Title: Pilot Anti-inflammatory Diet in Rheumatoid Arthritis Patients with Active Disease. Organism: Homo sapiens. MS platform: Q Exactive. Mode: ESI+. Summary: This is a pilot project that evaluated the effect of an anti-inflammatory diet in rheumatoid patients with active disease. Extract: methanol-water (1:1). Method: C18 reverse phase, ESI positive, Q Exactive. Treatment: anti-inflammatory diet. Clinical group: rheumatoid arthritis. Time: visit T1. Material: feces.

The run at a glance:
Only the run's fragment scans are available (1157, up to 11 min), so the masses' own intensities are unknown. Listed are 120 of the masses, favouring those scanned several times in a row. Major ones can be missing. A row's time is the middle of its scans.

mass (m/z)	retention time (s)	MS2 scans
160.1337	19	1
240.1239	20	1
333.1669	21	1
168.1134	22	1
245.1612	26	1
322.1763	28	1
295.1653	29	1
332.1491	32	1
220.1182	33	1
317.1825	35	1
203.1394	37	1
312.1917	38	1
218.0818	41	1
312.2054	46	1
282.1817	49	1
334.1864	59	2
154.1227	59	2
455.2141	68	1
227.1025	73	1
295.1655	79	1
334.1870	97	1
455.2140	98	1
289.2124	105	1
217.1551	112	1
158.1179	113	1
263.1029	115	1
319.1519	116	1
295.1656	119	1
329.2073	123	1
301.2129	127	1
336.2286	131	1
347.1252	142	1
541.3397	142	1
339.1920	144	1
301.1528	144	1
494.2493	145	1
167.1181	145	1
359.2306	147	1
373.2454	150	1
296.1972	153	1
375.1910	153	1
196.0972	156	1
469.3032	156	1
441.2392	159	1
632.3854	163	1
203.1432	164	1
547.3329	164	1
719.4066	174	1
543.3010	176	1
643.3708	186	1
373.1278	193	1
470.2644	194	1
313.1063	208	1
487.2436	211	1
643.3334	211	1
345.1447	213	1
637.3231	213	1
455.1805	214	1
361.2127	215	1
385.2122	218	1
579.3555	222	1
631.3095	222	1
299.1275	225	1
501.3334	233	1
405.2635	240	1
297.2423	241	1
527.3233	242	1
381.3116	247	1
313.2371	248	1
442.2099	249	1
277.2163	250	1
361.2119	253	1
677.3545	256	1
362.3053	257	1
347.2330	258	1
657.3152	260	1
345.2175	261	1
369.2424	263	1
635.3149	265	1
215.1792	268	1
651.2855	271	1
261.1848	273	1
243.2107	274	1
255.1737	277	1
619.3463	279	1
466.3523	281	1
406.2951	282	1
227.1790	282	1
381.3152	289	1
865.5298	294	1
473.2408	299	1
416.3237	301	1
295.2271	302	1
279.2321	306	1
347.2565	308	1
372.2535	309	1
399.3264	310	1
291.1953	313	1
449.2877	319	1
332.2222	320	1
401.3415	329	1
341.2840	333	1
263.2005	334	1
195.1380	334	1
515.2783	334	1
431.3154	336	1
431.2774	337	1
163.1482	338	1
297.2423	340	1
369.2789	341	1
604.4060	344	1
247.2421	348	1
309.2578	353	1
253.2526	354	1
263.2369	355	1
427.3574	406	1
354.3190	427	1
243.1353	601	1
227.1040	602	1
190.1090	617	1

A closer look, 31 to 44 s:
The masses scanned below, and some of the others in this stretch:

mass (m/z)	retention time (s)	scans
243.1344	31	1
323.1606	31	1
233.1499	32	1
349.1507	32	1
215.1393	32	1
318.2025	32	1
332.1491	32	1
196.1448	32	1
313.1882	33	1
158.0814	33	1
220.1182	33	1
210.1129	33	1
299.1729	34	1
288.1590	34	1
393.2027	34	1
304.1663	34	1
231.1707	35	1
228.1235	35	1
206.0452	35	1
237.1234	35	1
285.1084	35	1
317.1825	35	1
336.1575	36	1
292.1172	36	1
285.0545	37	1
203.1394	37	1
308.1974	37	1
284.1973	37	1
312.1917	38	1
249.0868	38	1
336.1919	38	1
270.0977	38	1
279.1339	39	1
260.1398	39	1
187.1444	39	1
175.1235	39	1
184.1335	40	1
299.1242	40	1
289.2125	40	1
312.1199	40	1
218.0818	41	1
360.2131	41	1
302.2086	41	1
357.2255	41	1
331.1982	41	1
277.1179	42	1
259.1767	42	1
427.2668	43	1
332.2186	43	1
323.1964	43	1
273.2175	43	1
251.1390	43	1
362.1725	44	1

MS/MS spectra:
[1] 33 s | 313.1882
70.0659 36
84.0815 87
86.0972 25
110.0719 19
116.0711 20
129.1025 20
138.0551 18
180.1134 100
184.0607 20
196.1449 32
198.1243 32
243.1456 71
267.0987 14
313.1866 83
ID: Ion C14H25N4O4+, likely [M+H]+ of C14H24N4O4; structure open. (p = 0.71). Likely class: Carboxylic acids and derivatives.
Annotated peaks: m/z 313.1866 precursor; m/z 243.1456 C10H19N4O3+ (C4H6O lost); m/z 198.1243 C9H16N3O2+ (C5H9NO2 lost); m/z 196.1449 C10H18N3O+ (C4H7NO3 lost); m/z 184.0607 C8H10NO4+ (C6H15N3 lost); m/z 180.1134 C9H14N3O+ (C5H11NO3 lost); m/z 138.0551 C7H8NO2+ (C7H17N3O2 lost); m/z 129.1025 C6H13N2O+ (C8H12N2O3 lost); m/z 116.0711 C5H10NO2+ (C9H15N3O2 lost); m/z 110.0719 C5H8N3+; m/z 86.0972 C5H12N+; m/z 84.0815 C5H10N+; m/z 70.0659 C4H8N+

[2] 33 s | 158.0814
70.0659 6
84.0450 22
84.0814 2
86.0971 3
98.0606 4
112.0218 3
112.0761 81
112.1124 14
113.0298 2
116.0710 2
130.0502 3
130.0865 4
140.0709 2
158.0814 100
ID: Ion formula C7H12NO3+; adduct and structure open. (p = 1.00). Likely class: Carboxylic acids and derivatives.
Annotated peaks: m/z 158.0814 precursor; m/z 130.0865 C6H12NO2+ (CO lost); m/z 112.0761 C6H10NO+ (CH2O2 lost); m/z 98.0606 C5H8NO+ (C2H4O2 lost); m/z 84.0450 C4H6NO+ (C3H6O2 lost); m/z 70.0659 C4H8N+ (C3H4O3 lost)
Possible structures (probability): 10% 2-(ethylamino)pentanedioic acid, CCNC(CCC(=O)O)C(=O)O as [M+H-H2O]+; 6% 1-ethyl-5-oxopyrrolidine-2-carboxylic acid, CCN1C(=O)CCC1C(=O)O as [M+H]+; 84% other

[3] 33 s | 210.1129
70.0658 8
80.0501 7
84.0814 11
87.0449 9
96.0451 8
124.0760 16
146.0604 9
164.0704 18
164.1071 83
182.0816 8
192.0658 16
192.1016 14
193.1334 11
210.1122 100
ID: Ion formula C11H16NO3+; adduct and structure open. (p = 1.00).
Annotated peaks: m/z 210.1122 precursor; m/z 192.1016 C11H14NO2+ (H2O lost); m/z 182.0816 C9H12NO3+ (C2H4 lost); m/z 164.1071 C10H14NO+ (CH2O2 lost); m/z 164.0704 C9H10NO2+ (C2H6O lost); m/z 146.0604 C9H8NO+; m/z 124.0760 C7H10NO+ (C4H6O2 lost); m/z 96.0451 C5H6NO+ (C6H10O2 lost); m/z 87.0449 C4H7O2+ (C7H9NO lost); m/z 84.0814 C5H10N+ (C6H6O3 lost); m/z 80.0501 C5H6N+ (C6H10O3 lost); m/z 70.0658 C4H8N+ (C7H8O3 lost)

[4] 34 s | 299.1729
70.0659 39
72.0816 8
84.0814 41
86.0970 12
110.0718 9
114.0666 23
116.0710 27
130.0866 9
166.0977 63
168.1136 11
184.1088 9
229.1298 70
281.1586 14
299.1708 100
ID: Small ions: 168.1136 C8H14N3O+, 166.0977 C8H12N3O+, 130.0866 C6H12NO2+, 116.0710 C5H10NO2+, 114.0666 C4H8N3O+, 86.0970 C5H12N+, 84.0814 C5H10N+, 72.0816 C4H10N+, 70.0659 C4H8N+. Commonly read as 86.0970 (leucine or isoleucine immonium), 84.0814 (lysine or pipecolate immonium), 70.0659 (proline immonium), though other structures fit. Ranked ion formulas (unconfirmed): C13H23N4O4+ 0.45. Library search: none.

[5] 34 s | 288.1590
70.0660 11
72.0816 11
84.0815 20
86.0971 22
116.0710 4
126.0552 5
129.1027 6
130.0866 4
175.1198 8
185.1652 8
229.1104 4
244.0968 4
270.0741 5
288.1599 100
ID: Ion C17H22NO3+, likely [M+H]+ of C17H21NO3; structure open. (p = 0.77).
Annotated peaks: m/z 288.1599 precursor; m/z 244.0968 C14H14NO3+ (C3H8 lost); m/z 229.1104 C14H15NO2+•; m/z 130.0866 C6H12NO2+ (C11H10O lost); m/z 126.0552 C6H8NO2+ (C11H14O lost); m/z 116.0710 C5H10NO2+ (C12H12O lost); m/z 86.0971 C5H12N+; m/z 84.0815 C5H10N+; m/z 72.0816 C4H10N+; m/z 70.0660 C4H8N+

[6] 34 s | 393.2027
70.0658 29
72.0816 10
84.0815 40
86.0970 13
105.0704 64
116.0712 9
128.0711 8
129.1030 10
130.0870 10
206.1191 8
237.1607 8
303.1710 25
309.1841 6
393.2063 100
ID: Small ions: 130.0870 C6H12NO2+, 129.1030 C6H13N2O+, 128.0711 C6H10NO2+, 116.0712 C5H10NO2+, 105.0704 C8H9+, 86.0970 C5H12N+, 84.0815 C5H10N+, 72.0816 C4H10N+, 70.0658 C4H8N+. Commonly read as 86.0970 (leucine or isoleucine immonium), 84.0815 (lysine or pipecolate immonium), 70.0658 (proline immonium), though other structures fit. Ranked ion formulas (unconfirmed): C20H29N2O6+ 0.27. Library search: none.

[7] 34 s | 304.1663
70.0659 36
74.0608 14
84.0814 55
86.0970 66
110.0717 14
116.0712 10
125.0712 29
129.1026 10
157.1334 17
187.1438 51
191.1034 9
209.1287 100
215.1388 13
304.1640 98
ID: Small ions: 129.1026 C6H13N2O+, 125.0712 C6H9N2O+, 116.0712 C5H10NO2+, 86.0970 C5H12N+, 84.0814 C5H10N+, 74.0608 C3H8NO+, 70.0659 C4H8N+. Commonly read as 86.0970 (leucine or isoleucine immonium), 84.0814 (lysine or pipecolate immonium), 70.0659 (proline immonium), though other structures fit. Ranked ion formulas (unconfirmed): C16H22N3O3+ 0.39. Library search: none.

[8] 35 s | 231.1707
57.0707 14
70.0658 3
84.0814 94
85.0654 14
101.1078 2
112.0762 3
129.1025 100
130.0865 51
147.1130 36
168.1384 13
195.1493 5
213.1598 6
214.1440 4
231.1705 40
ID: Ion C11H23N2O3+, likely [M+H]+ of C11H22N2O3; structure open. (p = 0.99). Likely class: Carboxylic acids and derivatives.
Annotated peaks: m/z 231.1705 precursor; m/z 214.1440 C11H20NO3+ (NH3 lost); m/z 213.1598 C11H21N2O2+ (H2O lost); m/z 195.1493 C11H19N2O+ (2 H2O lost); m/z 168.1384 C10H18NO+ (CH5NO2 lost); m/z 147.1130 C6H15N2O2+ (C5H8O lost); m/z 130.0865 C6H12NO2+ (C5H11NO lost); m/z 129.1025 C6H13N2O+ (C5H10O2 lost); m/z 85.0654 C5H9O+ (C6H14N2O2 lost); m/z 84.0814 C5H10N+ (C6H13NO3 lost); m/z 57.0707 C4H9+ (C7H14N2O3 lost)
Possible structures for C11H22N2O3 [M+H]+ (probability): 12% 6-amino-2-(3-methylbutanoylamino)hexanoic acid, CC(C)CC(=O)NC(CCCCN)C(=O)O; 12% Lys-C5:0, CCCCC(=O)NC(CCCCN)C(=O)O (in silico); 3% 2-amino-6-(pentanoylamino)hexanoic acid, CCCCC(=O)NCCCCC(N)C(=O)O (in silico); 73% other

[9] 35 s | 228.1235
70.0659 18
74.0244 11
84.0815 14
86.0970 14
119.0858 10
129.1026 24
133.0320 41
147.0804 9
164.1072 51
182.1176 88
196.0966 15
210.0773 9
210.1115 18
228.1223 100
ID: Ion C11H18NO4+, likely [M+H]+ of C11H17NO4; structure open. (p = 0.94). Likely class: Carboxylic acids and derivatives.
Annotated peaks: m/z 228.1223 precursor; m/z 196.0966 C10H14NO3+ (CH4O lost); m/z 182.1176 C10H16NO2+ (CH2O2 lost); m/z 164.1072 C10H14NO+ (CH2O2 + H2O lost); m/z 147.0804 C10H11O+; m/z 119.0858 C9H11+ (C2H7NO4 lost); m/z 86.0970 C5H12N+ (C6H6O4 lost); m/z 84.0815 C5H10N+ (C6H8O4 lost); m/z 74.0244 C2H4NO2+ (C9H14O2 lost); m/z 70.0659 C4H8N+ (C7H10O4 lost)

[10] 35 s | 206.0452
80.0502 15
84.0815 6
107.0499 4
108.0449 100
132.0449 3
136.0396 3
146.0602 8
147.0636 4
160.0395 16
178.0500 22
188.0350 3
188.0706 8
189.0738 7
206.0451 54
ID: Ion formula C10H8NO4+; adduct and structure open. (p = 0.99).
Annotated peaks: m/z 206.0451 precursor; m/z 178.0500 C9H8NO3+ (CO lost); m/z 160.0395 C9H6NO2+ (CH2O2 lost); m/z 108.0449 C6H6NO+ (C4H2O3 lost)

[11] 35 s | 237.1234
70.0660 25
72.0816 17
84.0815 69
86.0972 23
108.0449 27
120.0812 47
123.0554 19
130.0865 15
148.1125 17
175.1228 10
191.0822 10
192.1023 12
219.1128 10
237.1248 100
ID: Ion C12H17N2O3+, likely [M+H]+ of C12H16N2O3; structure open. (p = 0.82).
Annotated peaks: m/z 237.1248 precursor; m/z 219.1128 C12H15N2O2+ (H2O lost); m/z 192.1023 C11H14NO2+ (CH3NO lost); m/z 191.0822 C10H11N2O2+ (C2H6O lost); m/z 175.1228 C11H15N2+ (CH2O3 lost); m/z 148.1125 C10H14N+ (C2H3NO3 lost); m/z 130.0865 C6H12NO2+ (C6H5NO lost); m/z 123.0554 C6H7N2O+ (C6H10O2 lost); m/z 120.0812 C8H10N+ (C4H7NO3 lost); m/z 108.0449 C6H6NO+ (C6H11NO2 lost); m/z 86.0972 C5H12N+ (C7H5NO3 lost); m/z 84.0815 C5H10N+ (C7H7NO3 lost); m/z 72.0816 C4H10N+ (C8H7NO3 lost); m/z 70.0660 C4H8N+ (C8H9NO3 lost)

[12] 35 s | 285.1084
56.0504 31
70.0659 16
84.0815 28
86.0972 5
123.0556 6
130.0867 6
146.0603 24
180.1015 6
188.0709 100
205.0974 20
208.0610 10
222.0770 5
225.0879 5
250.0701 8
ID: Ion formula probably C12H17N2O6+. This scan alone may not settle the call. (p = 0.84).
Annotated peaks: m/z 225.0879 C10H13N2O4+ (C2H4O2 lost); m/z 222.0770 C11H12NO4+ (CH5NO2 lost); m/z 208.0610 C10H10NO4+ (C2H7NO2 lost); m/z 205.0974 C11H13N2O2+ (CH4O4 lost); m/z 188.0709 C11H10NO2+; m/z 180.1015 C10H14NO2+ (C2H3NO4 lost); m/z 146.0603 C9H8NO+ (C3H9NO5 lost); m/z 130.0867 C6H12NO2+ (C6H5NO4 lost); m/z 123.0556 C6H7N2O+ (C6H10O5 lost); m/z 86.0972 C5H12N+ (C7H5NO6 lost); m/z 84.0815 C5H10N+; m/z 70.0659 C4H8N+; m/z 56.0504 C3H6N+

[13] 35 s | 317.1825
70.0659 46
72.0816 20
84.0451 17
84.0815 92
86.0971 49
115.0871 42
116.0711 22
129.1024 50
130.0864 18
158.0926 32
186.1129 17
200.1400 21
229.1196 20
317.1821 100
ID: Ion C13H25N4O5+, likely [M+H]+ of C13H24N4O5; structure open. (p = 0.81).
Annotated peaks: m/z 317.1821 precursor; m/z 229.1196 C10H17N2O4+ (C3H8N2O lost); m/z 200.1400 C9H18N3O2+ (C4H7NO3 lost); m/z 186.1129 C9H16NO3+ (C4H9N3O2 lost); m/z 158.0926 C6H12N3O2+ (C7H13NO3 lost); m/z 130.0864 C6H12NO2+ (C7H13N3O3 lost); m/z 129.1024 C6H13N2O+ (C7H12N2O4 lost); m/z 116.0711 C5H10NO2+; m/z 115.0871 C5H11N2O+; m/z 86.0971 C5H12N+; m/z 84.0815 C5H10N+; m/z 84.0451 C4H6NO+; m/z 72.0816 C4H10N+; m/z 70.0659 C4H8N+

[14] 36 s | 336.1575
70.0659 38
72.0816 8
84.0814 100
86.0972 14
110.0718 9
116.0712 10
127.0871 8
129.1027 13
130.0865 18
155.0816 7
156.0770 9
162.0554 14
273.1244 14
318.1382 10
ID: Small ions: 156.0770 C6H10N3O2+, 130.0865 C6H12NO2+, 129.1027 C6H13N2O+, 127.0871 C6H11N2O+, 116.0712 C5H10NO2+, 86.0972 C5H12N+, 84.0814 C5H10N+, 72.0816 C4H10N+, 70.0659 C4H8N+. Commonly read as 84.0814 (lysine or pipecolate immonium), 70.0659 (proline immonium), though other structures fit. Ranked ion formulas (unconfirmed): C13H26N3O5S+ 0.15. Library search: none.

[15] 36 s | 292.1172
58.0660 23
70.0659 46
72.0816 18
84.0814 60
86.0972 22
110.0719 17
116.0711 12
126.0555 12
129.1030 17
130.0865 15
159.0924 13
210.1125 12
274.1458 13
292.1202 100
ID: Ion formula probably C15H18NO5+. This spectrum alone may not be enough to confirm it. (p = 0.55).
Annotated peaks: m/z 292.1202 precursor; m/z 210.1125 C11H16NO3+ (C4H2O2 lost); m/z 130.0865 C6H12NO2+ (C9H6O3 lost); m/z 126.0555 C6H8NO2+ (C9H10O3 lost); m/z 116.0711 C5H10NO2+ (C10H8O3 lost); m/z 86.0972 C5H12N+; m/z 84.0814 C5H10N+; m/z 72.0816 C4H10N+; m/z 70.0659 C4H8N+; m/z 58.0660 C3H8N+

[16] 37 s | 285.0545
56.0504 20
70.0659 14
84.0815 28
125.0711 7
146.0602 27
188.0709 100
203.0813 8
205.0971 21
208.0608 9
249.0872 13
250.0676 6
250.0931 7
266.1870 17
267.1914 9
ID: Tentatively 3-(1H-indol-3-yl)-2-(sulfoamino)propanoic acid, O=C(O)C(Cc1c[nH]c2ccccc12)NS(=O)(=O)O (C11H12N2O5S, [M+H]+). This scan alone may not settle the call. (p = 0.68).
Annotated peaks: m/z 208.0608 C10H10NO4+ (CH3NOS lost); m/z 205.0971 C11H13N2O2+ (SO3 lost); m/z 203.0813 C11H11N2O2+ (H2O3S lost); m/z 188.0709 C11H10NO2+ (H3NO3S lost); m/z 146.0602 C9H8NO+ (C2H5NO4S lost); m/z 125.0711 C6H9N2O+ (C5H4O4S lost); m/z 84.0815 C5H10N+; m/z 70.0659 C4H8N+; m/z 56.0504 C3H6N+
Possible structures for C11H12N2O5S [M+H]+ (probability): 68% 3-(1H-indol-3-yl)-2-(sulfoamino)propanoic acid, O=C(O)C(Cc1c[nH]c2ccccc12)NS(=O)(=O)O; 32% other

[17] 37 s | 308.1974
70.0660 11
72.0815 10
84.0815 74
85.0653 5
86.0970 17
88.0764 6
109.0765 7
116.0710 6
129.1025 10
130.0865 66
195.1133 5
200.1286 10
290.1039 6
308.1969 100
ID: Ion formula probably C16H26N3O3+. (p = 0.82). Likely class: Carboxylic acids and derivatives.
Annotated peaks: m/z 308.1969 precursor; m/z 200.1286 C10H18NO3+ (C6H8N2 lost); m/z 195.1133 C10H15N2O2+ (C6H11NO lost); m/z 130.0865 C6H12NO2+ (C10H14N2O lost); m/z 129.1025 C6H13N2O+ (C10H13NO2 lost); m/z 116.0710 C5H10NO2+ (C11H16N2O lost); m/z 109.0765 C6H9N2+ (C10H17NO3 lost); m/z 88.0764 C4H10NO+; m/z 86.0970 C5H12N+; m/z 85.0653 C5H9O+; m/z 84.0815 C5H10N+; m/z 72.0815 C4H10N+; m/z 70.0660 C4H8N+

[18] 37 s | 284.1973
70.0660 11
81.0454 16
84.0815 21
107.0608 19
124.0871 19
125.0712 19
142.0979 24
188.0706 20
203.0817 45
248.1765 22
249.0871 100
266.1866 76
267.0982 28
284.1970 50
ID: Ion C14H26N3O3+, likely [M+H]+ of C14H25N3O3; structure open. (p = 0.82).
Annotated peaks: m/z 284.1970 precursor; m/z 266.1866 C14H24N3O2+ (H2O lost); m/z 248.1765 C14H22N3O+ (2 H2O lost); m/z 142.0979 C6H12N3O+ (C8H14O2 lost); m/z 125.0712 C6H9N2O+ (C8H17NO2 lost); m/z 124.0871 C6H10N3+ (C8H16O3 lost); m/z 107.0608 C6H7N2+ (C8H19NO3 lost); m/z 84.0815 C5H10N+; m/z 81.0454 C4H5N2+; m/z 70.0660 C4H8N+
Possible structures for C14H25N3O3 [M+H]+ (probability): 6% O=C(CCCCCCCO)NC(CO)Cc1cnc[nH]1 (in silico); 5% CCC(O)CCCCC(=O)NC(CO)Cc1cnc[nH]1 (in silico); 89% other

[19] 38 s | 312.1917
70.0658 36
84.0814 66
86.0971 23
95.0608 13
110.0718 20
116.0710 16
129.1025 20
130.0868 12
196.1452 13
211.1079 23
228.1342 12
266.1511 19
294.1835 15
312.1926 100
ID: Ion formula probably C15H26N3O4+. (p = 0.66).
Annotated peaks: m/z 312.1926 precursor; m/z 266.1511 C13H20N3O3+ (C2H6O lost); m/z 228.1342 C10H18N3O3+ (C5H8O lost); m/z 211.1079 C10H15N2O3+ (C5H11NO lost); m/z 196.1452 C10H18N3O+ (C5H8O3 lost); m/z 130.0868 C6H12NO2+ (C9H14N2O2 lost); m/z 129.1025 C6H13N2O+ (C9H13NO3 lost); m/z 116.0710 C5H10NO2+ (C10H16N2O2 lost); m/z 110.0718 C5H8N3+; m/z 95.0608 C5H7N2+; m/z 86.0971 C5H12N+; m/z 84.0814 C5H10N+; m/z 70.0658 C4H8N+

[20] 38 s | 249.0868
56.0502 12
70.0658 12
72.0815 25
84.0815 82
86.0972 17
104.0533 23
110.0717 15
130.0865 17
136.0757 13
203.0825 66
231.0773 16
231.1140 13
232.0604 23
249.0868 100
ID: Ion formula C12H13N2O4+; adduct and structure open.

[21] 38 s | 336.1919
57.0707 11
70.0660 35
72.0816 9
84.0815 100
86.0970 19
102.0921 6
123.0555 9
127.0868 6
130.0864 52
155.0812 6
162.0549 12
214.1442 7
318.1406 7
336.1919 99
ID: Ion formula C17H26N3O4+; adduct and structure open. (p = 0.94).
Annotated peaks: m/z 336.1919 precursor; m/z 214.1442 C11H20NO3+ (C6H6N2O lost); m/z 162.0549 C9H8NO2+ (C8H18N2O2 lost); m/z 155.0812 C7H11N2O2+ (C10H15NO2 lost); m/z 130.0864 C6H12NO2+; m/z 127.0868 C6H11N2O+; m/z 123.0555 C6H7N2O+; m/z 102.0921 C5H12NO+; m/z 86.0970 C5H12N+; m/z 84.0815 C5H10N+; m/z 72.0816 C4H10N+; m/z 70.0660 C4H8N+; m/z 57.0707 C4H9+

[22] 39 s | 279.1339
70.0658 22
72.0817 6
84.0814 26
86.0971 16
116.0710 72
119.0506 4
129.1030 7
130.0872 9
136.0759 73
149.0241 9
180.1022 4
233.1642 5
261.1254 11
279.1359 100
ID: [M+H]+ of C14H18N2O4. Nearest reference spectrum tyrosyl-proline, NC(Cc1ccc(O)cc1)C(=O)N1CCCC1C(=O)O; the fit is partial, so an isomer is as likely. Belongs to Carboxylic acids and derivatives.
Annotated peaks: m/z 279.1359 precursor; m/z 149.0241 C8H5O3+ (C6H14N2O lost); m/z 136.0759 C8H10NO+ (C6H9NO3 lost); m/z 116.0710 C5H10NO2+ (C9H9NO2 lost); m/z 86.0971 C5H12N+ (C9H7NO4 lost); m/z 84.0814 C5H10N+ (C9H9NO4 lost); m/z 72.0817 C4H10N+; m/z 70.0658 C4H8N+

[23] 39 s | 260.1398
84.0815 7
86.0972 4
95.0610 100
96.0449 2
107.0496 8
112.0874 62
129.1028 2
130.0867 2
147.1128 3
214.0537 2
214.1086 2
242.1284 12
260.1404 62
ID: Level 3: related to FA 9:4 amide of histamine, with +O (+15.9949 Da). Formula C14H17N3O2, [M+H]+. Treat the relationship as a lead only.
Annotated peaks: m/z 260.1404 precursor; m/z 242.1284 C14H16N3O+ (H2O lost); m/z 112.0874 C5H10N3+ (C9H8O2 lost); m/z 107.0496 C7H7O+ (C7H11N3O lost); m/z 95.0610 C5H7N2+ (C9H11NO2 lost); m/z 86.0972 C5H12N+ (C9H6N2O2 lost); m/z 84.0815 C5H10N+ (C9H8N2O2 lost)

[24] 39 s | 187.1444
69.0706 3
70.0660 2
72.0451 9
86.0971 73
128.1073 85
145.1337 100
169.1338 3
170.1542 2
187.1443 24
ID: [M+H]+ of N-(5-acetamidopentyl)acetamide (C9H18N2O2); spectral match. CC(=O)NCCCCCNC(C)=O Regioisomers cannot be ruled out by MS2. Belongs to Carboxylic acids and derivatives.
Annotated peaks: m/z 187.1443 precursor; m/z 169.1338 C9H17N2O+ (H2O lost); m/z 145.1337 C7H17N2O+ (C2H2O lost); m/z 128.1073 C7H14NO+ (C2H5NO lost); m/z 86.0971 C5H12N+ (C4H7NO2 lost); m/z 72.0451 C3H6NO+ (C6H13NO lost); m/z 69.0706 C5H9+ (C4H10N2O2 lost)

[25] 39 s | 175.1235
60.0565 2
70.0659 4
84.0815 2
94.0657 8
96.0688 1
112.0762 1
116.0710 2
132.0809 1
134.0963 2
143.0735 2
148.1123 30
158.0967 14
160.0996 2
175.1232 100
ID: Ion C11H15N2+, likely [M+H]+ of C11H14N2; structure open. (p = 0.87).
Annotated peaks: m/z 175.1232 precursor; m/z 158.0967 C11H12N+ (NH3 lost); m/z 148.1123 C10H14N+ (HCN lost); m/z 134.0963 C9H12N+ (C2H3N lost); m/z 132.0809 C9H10N+ (C2H5N lost); m/z 94.0657 C6H8N+ (C5H7N lost); m/z 84.0815 C5H10N+ (C6H5N lost); m/z 70.0659 C4H8N+ (C7H7N lost)

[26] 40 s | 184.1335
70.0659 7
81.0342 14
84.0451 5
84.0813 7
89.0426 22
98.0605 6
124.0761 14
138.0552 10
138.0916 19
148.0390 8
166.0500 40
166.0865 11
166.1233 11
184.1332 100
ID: Ion formula C10H18NO2+; adduct and structure open. (p = 0.94).
Annotated peaks: m/z 184.1332 precursor; m/z 166.1233 C10H16NO+ (H2O lost); m/z 138.0916 C8H12NO+ (C2H6O lost); m/z 124.0761 C7H10NO+ (C3H8O lost); m/z 98.0605 C5H8NO+ (C5H10O lost); m/z 84.0813 C5H10N+ (C5H8O2 lost); m/z 84.0451 C4H6NO+ (C6H12O lost); m/z 81.0342 C5H5O+ (C5H13NO lost); m/z 70.0659 C4H8N+ (C6H10O2 lost)

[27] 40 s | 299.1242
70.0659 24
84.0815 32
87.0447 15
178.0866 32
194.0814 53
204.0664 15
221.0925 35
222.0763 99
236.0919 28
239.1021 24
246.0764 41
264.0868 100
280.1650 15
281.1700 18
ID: Ion formula probably C13H19N2O6+. (p = 0.74).
Annotated peaks: m/z 264.0868 C13H14NO5+ (H2O + NH3 lost); m/z 246.0764 C13H12NO4+ (2 H2O + NH3 lost); m/z 239.1021 C11H15N2O4+ (C2H4O2 lost); m/z 236.0919 C12H14NO4+ (CH5NO2 lost); m/z 222.0763 C11H12NO4+ (C2H7NO2 lost); m/z 221.0925 C11H13N2O3+ (C2H6O3 lost); m/z 204.0664 C11H10NO3+; m/z 194.0814 C10H12NO3+ (C3H7NO3 lost); m/z 178.0866 C10H12NO2+ (C3H7NO4 lost); m/z 87.0447 C4H7O2+; m/z 84.0815 C5H10N+; m/z 70.0659 C4H8N+
Possible structures for C13H15NO6 [M+NH4]+ (probability): 16% O=C(O)CCc1cc(O)c2n(c1=O)C(C(=O)O)CCC2; 84% other

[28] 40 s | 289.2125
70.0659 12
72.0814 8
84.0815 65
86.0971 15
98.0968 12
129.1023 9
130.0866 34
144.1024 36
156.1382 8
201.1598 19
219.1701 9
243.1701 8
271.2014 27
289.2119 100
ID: Ion C14H29N2O4+, likely [M+H]+ of C14H28N2O4; structure open. (p = 0.81). Likely class: Carboxylic acids and derivatives.
Annotated peaks: m/z 289.2119 precursor; m/z 271.2014 C14H27N2O3+ (H2O lost); m/z 243.1701 C12H23N2O3+ (C2H6O lost); m/z 219.1701 C10H23N2O3+ (C4H6O lost); m/z 201.1598 C10H21N2O2+ (C4H8O2 lost); m/z 156.1382 C9H18NO+ (C5H11NO3 lost); m/z 144.1024 C7H14NO2+ (C7H15NO2 lost); m/z 130.0866 C6H12NO2+ (C8H17NO2 lost); m/z 129.1023 C6H13N2O+ (C8H16O3 lost); m/z 98.0968 C6H12N+ (C8H17NO4 lost); m/z 86.0971 C5H12N+; m/z 84.0815 C5H10N+; m/z 72.0814 C4H10N+; m/z 70.0659 C4H8N+
Possible structures for C14H28N2O4 [M+H]+ (probability): 6% CCCCCC(O)CC(=O)NC(CCCCN)C(=O)O (in silico); 4% CCCC(=O)NC(CCCCNC(O)CCC)C(=O)O (in silico); 90% other

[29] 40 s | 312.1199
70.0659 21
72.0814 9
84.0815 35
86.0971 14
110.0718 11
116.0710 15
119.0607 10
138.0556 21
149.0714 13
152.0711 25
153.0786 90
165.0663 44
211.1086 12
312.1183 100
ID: Small ions: 152.0711 C8H10NO2+, 138.0556 C7H8NO2+, 119.0607 C7H7N2+, 116.0710 C5H10NO2+, 86.0971 C5H12N+, 84.0815 C5H10N+, 72.0814 C4H10N+, 70.0659 C4H8N+. Commonly read as 86.0971 (leucine or isoleucine immonium), 84.0815 (lysine or pipecolate immonium), 70.0659 (proline immonium), though other structures fit. Ranked ion formulas (unconfirmed): C13H18N3O6+ 0.45. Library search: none.

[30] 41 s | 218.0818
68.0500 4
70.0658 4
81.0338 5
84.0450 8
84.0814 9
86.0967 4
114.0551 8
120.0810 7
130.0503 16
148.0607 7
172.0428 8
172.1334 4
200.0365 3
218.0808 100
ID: Ion formula probably C12H12NO3+. (p = 0.53).
Annotated peaks: m/z 218.0808 precursor; m/z 130.0503 C5H8NO3+ (C7H4 lost); m/z 120.0810 C8H10N+ (C4H2O3 lost); m/z 114.0551 C5H8NO2+ (C7H4O lost); m/z 84.0450 C4H6NO+ (C8H6O2 lost); m/z 81.0338 C5H5O+ (C7H7NO2 lost); m/z 70.0658 C4H8N+ (C8H4O3 lost); m/z 68.0500 C4H6N+ (C8H6O3 lost)

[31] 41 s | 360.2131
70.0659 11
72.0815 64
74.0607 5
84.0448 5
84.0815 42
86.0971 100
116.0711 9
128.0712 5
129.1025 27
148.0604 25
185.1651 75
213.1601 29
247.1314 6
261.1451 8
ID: Ion C16H30N3O6+, likely [M+H]+ of C16H29N3O6; structure open. (p = 0.99). Likely class: Polypeptides.
Annotated peaks: m/z 261.1451 C11H21N2O5+ (C5H9NO lost); m/z 213.1601 C11H21N2O2+ (C5H9NO4 lost); m/z 185.1651 C10H21N2O+ (C6H9NO5 lost); m/z 148.0604 C5H10NO4+; m/z 129.1025 C6H13N2O+; m/z 128.0712 C6H10NO2+; m/z 116.0711 C5H10NO2+; m/z 86.0971 C5H12N+; m/z 84.0815 C5H10N+; m/z 84.0448 C4H6NO+; m/z 74.0607 C3H8NO+; m/z 72.0815 C4H10N+; m/z 70.0659 C4H8N+
Possible structures for C16H29N3O6 [M+H]+ (probability): 6% Val-Ile-Glu, CCC(C)C(NC(=O)C(N)C(C)C)C(=O)NC(CCC(=O)O)C(=O)O; 4% Leu-Val-Glu, CC(C)CC(N)C(=O)NC(C(=O)NC(CCC(=O)O)C(=O)O)C(C)C; 4% Ile-Val-Glu, CCC(C)C(N)C(=O)NC(C(=O)NC(CCC(=O)O)C(=O)O)C(C)C; 86% other

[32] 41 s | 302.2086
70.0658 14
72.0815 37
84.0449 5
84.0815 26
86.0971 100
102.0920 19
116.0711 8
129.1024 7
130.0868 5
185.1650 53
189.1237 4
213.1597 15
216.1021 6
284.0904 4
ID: [M+H]+ of C14H27N3O4; a weak lead is Ile-Val-Ala, CCC(C)C(N)C(=O)NC(C(=O)NC(C)C(=O)O)C(C)C or something close to it. (p = 0.50).
Annotated peaks: m/z 213.1597 C11H21N2O2+ (C3H7NO2 lost); m/z 189.1237 C8H17N2O3+ (C6H11NO lost); m/z 185.1650 C10H21N2O+ (C4H7NO3 lost); m/z 130.0868 C6H12NO2+ (C8H16N2O2 lost); m/z 129.1024 C6H13N2O+ (C8H15NO3 lost); m/z 116.0711 C5H10NO2+ (C9H18N2O2 lost); m/z 102.0920 C5H12NO+; m/z 86.0971 C5H12N+; m/z 84.0815 C5H10N+; m/z 84.0449 C4H6NO+; m/z 72.0815 C4H10N+; m/z 70.0658 C4H8N+
Possible structures for C14H27N3O4 [M+H]+ (probability): 24% Ile-Val-Ala, CCC(C)C(N)C(=O)NC(C(=O)NC(C)C(=O)O)C(C)C; 4% Val-Ile-Ala, CCC(C)C(NC(=O)C(N)C(C)C)C(=O)NC(C)C(=O)O; 3% Leu-Val-Ala, CC(C)CC(N)C(=O)NC(C(=O)NC(C)C(=O)O)C(C)C; 69% other

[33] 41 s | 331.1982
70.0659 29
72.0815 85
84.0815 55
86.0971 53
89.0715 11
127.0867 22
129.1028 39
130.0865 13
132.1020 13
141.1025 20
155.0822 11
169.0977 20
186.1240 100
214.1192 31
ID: [M+H]+ of C14H26N4O5; a weak lead is Asn-Val-Val, CC(C)C(NC(=O)C(NC(=O)C(N)CC(N)=O)C(C)C)C(=O)O or something close to it. (p = 0.51). Likely class: Polypeptides.
Annotated peaks: m/z 214.1192 C9H16N3O3+ (C5H11NO2 lost); m/z 186.1240 C8H16N3O2+ (C6H11NO3 lost); m/z 169.0977 C8H13N2O2+ (C6H14N2O3 lost); m/z 155.0822 C7H11N2O2+ (C7H16N2O3 lost); m/z 141.1025 C7H13N2O+ (C7H14N2O4 lost); m/z 132.1020 C6H14NO2+ (C8H13N3O3 lost); m/z 130.0865 C6H12NO2+; m/z 129.1028 C6H13N2O+; m/z 127.0867 C6H11N2O+; m/z 89.0715 C3H9N2O+; m/z 86.0971 C5H12N+; m/z 84.0815 C5H10N+; m/z 72.0815 C4H10N+; m/z 70.0659 C4H8N+
Possible structures for C14H26N4O5 [M+H]+ (probability): 35% Asn-Val-Val, CC(C)C(NC(=O)C(NC(=O)C(N)CC(N)=O)C(C)C)C(=O)O; 4% Gln-Ala-Leu, CC(C)CC(NC(=O)C(C)NC(=O)C(N)CCC(N)=O)C(=O)O; 61% other

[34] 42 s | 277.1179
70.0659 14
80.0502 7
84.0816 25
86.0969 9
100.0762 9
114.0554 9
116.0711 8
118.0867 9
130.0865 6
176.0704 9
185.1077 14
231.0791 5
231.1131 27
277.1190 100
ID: Ion formula probably C14H17N2O4+. (p = 0.65).
Annotated peaks: m/z 277.1190 precursor; m/z 231.1131 C13H15N2O2+ (CH2O2 lost); m/z 185.1077 C12H13N2+ (C2H4O4 lost); m/z 176.0704 C10H10NO2+ (C4H7NO2 lost); m/z 130.0865 C6H12NO2+ (C8H5NO2 lost); m/z 118.0867 C5H12NO2+ (C9H5NO2 lost); m/z 116.0711 C5H10NO2+ (C9H7NO2 lost); m/z 114.0554 C5H8NO2+ (C9H9NO2 lost); m/z 100.0762 C5H10NO+ (C9H7NO3 lost); m/z 86.0969 C5H12N+ (C9H5NO4 lost); m/z 84.0816 C5H10N+ (C9H7NO4 lost); m/z 80.0502 C5H6N+ (C9H11NO4 lost); m/z 70.0659 C4H8N+

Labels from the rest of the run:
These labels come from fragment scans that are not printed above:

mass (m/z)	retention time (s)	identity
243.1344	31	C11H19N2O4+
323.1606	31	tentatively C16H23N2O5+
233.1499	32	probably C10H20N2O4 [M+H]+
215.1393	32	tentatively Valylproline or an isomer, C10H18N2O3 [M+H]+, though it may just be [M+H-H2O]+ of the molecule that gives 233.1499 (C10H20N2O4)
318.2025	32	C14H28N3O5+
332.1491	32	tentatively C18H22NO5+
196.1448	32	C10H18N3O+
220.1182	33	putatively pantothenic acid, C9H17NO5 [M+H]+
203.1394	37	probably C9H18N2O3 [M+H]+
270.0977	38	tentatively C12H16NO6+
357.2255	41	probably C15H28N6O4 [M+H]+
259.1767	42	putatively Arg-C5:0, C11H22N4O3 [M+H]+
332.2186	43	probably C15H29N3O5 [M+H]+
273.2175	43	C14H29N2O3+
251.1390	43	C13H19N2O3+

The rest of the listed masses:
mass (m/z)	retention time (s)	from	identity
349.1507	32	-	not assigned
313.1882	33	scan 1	probably C14H24N4O4 [M+H]+
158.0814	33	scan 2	C7H12NO3+
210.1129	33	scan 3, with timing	probably [M+H-H2O]+ of the molecule that gives 228.1235 (C11H17NO4)
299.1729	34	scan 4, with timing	probably [M+H-H2O]+ of the molecule that gives 317.1825 (C13H24N4O5)
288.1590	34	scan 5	probably C17H21NO3 [M+H]+
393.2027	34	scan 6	not assigned
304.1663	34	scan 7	not assigned
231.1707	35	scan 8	probably C11H22N2O3 [M+H]+
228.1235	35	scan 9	probably C11H17NO4 [M+H]+
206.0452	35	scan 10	C10H8NO4+
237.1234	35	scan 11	probably C12H16N2O3 [M+H]+
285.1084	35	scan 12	tentatively C12H17N2O6+
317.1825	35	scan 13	probably C13H24N4O5 [M+H]+
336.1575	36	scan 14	not assigned
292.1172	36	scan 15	tentatively C15H18NO5+
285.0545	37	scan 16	tentatively 3-(1H-indol-3-yl)-2-(sulfoamino)propanoic acid, C11H12N2O5S [M+H]+
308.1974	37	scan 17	tentatively C16H26N3O3+
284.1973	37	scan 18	probably C14H25N3O3 [M+H]+
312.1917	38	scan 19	tentatively C15H26N3O4+
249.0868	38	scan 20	probably C12H13N2O4+
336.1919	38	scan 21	C17H26N3O4+
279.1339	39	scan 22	tentatively tyrosyl-proline or an isomer, C14H18N2O4 [M+H]+
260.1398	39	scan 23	probably C14H17N3O2 [M+H]+
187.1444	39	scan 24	putatively N-(5-acetamidopentyl)acetamide, C9H18N2O2 [M+H]+
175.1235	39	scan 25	probably C11H14N2 [M+H]+
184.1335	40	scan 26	C10H18NO2+
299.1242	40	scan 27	tentatively C13H19N2O6+
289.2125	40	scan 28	probably C14H28N2O4 [M+H]+
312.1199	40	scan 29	not assigned
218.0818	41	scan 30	tentatively C12H12NO3+
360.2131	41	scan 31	probably C16H29N3O6 [M+H]+
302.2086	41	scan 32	tentatively Ile-Val-Ala or an isomer, C14H27N3O4 [M+H]+
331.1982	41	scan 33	tentatively Asn-Val-Val or an isomer, C14H26N4O5 [M+H]+
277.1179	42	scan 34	tentatively C14H17N2O4+
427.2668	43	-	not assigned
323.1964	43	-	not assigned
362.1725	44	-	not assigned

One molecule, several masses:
- At 35 s, 2 masses probably come from one molecule, C11H17NO4: 228.1235 [M+H]+ and 210.1129 [M+H-H2O]+.
- At 35 s, 2 masses probably come from one molecule, C13H24N4O5: 317.1825 [M+H]+ and 299.1729 [M+H-H2O]+.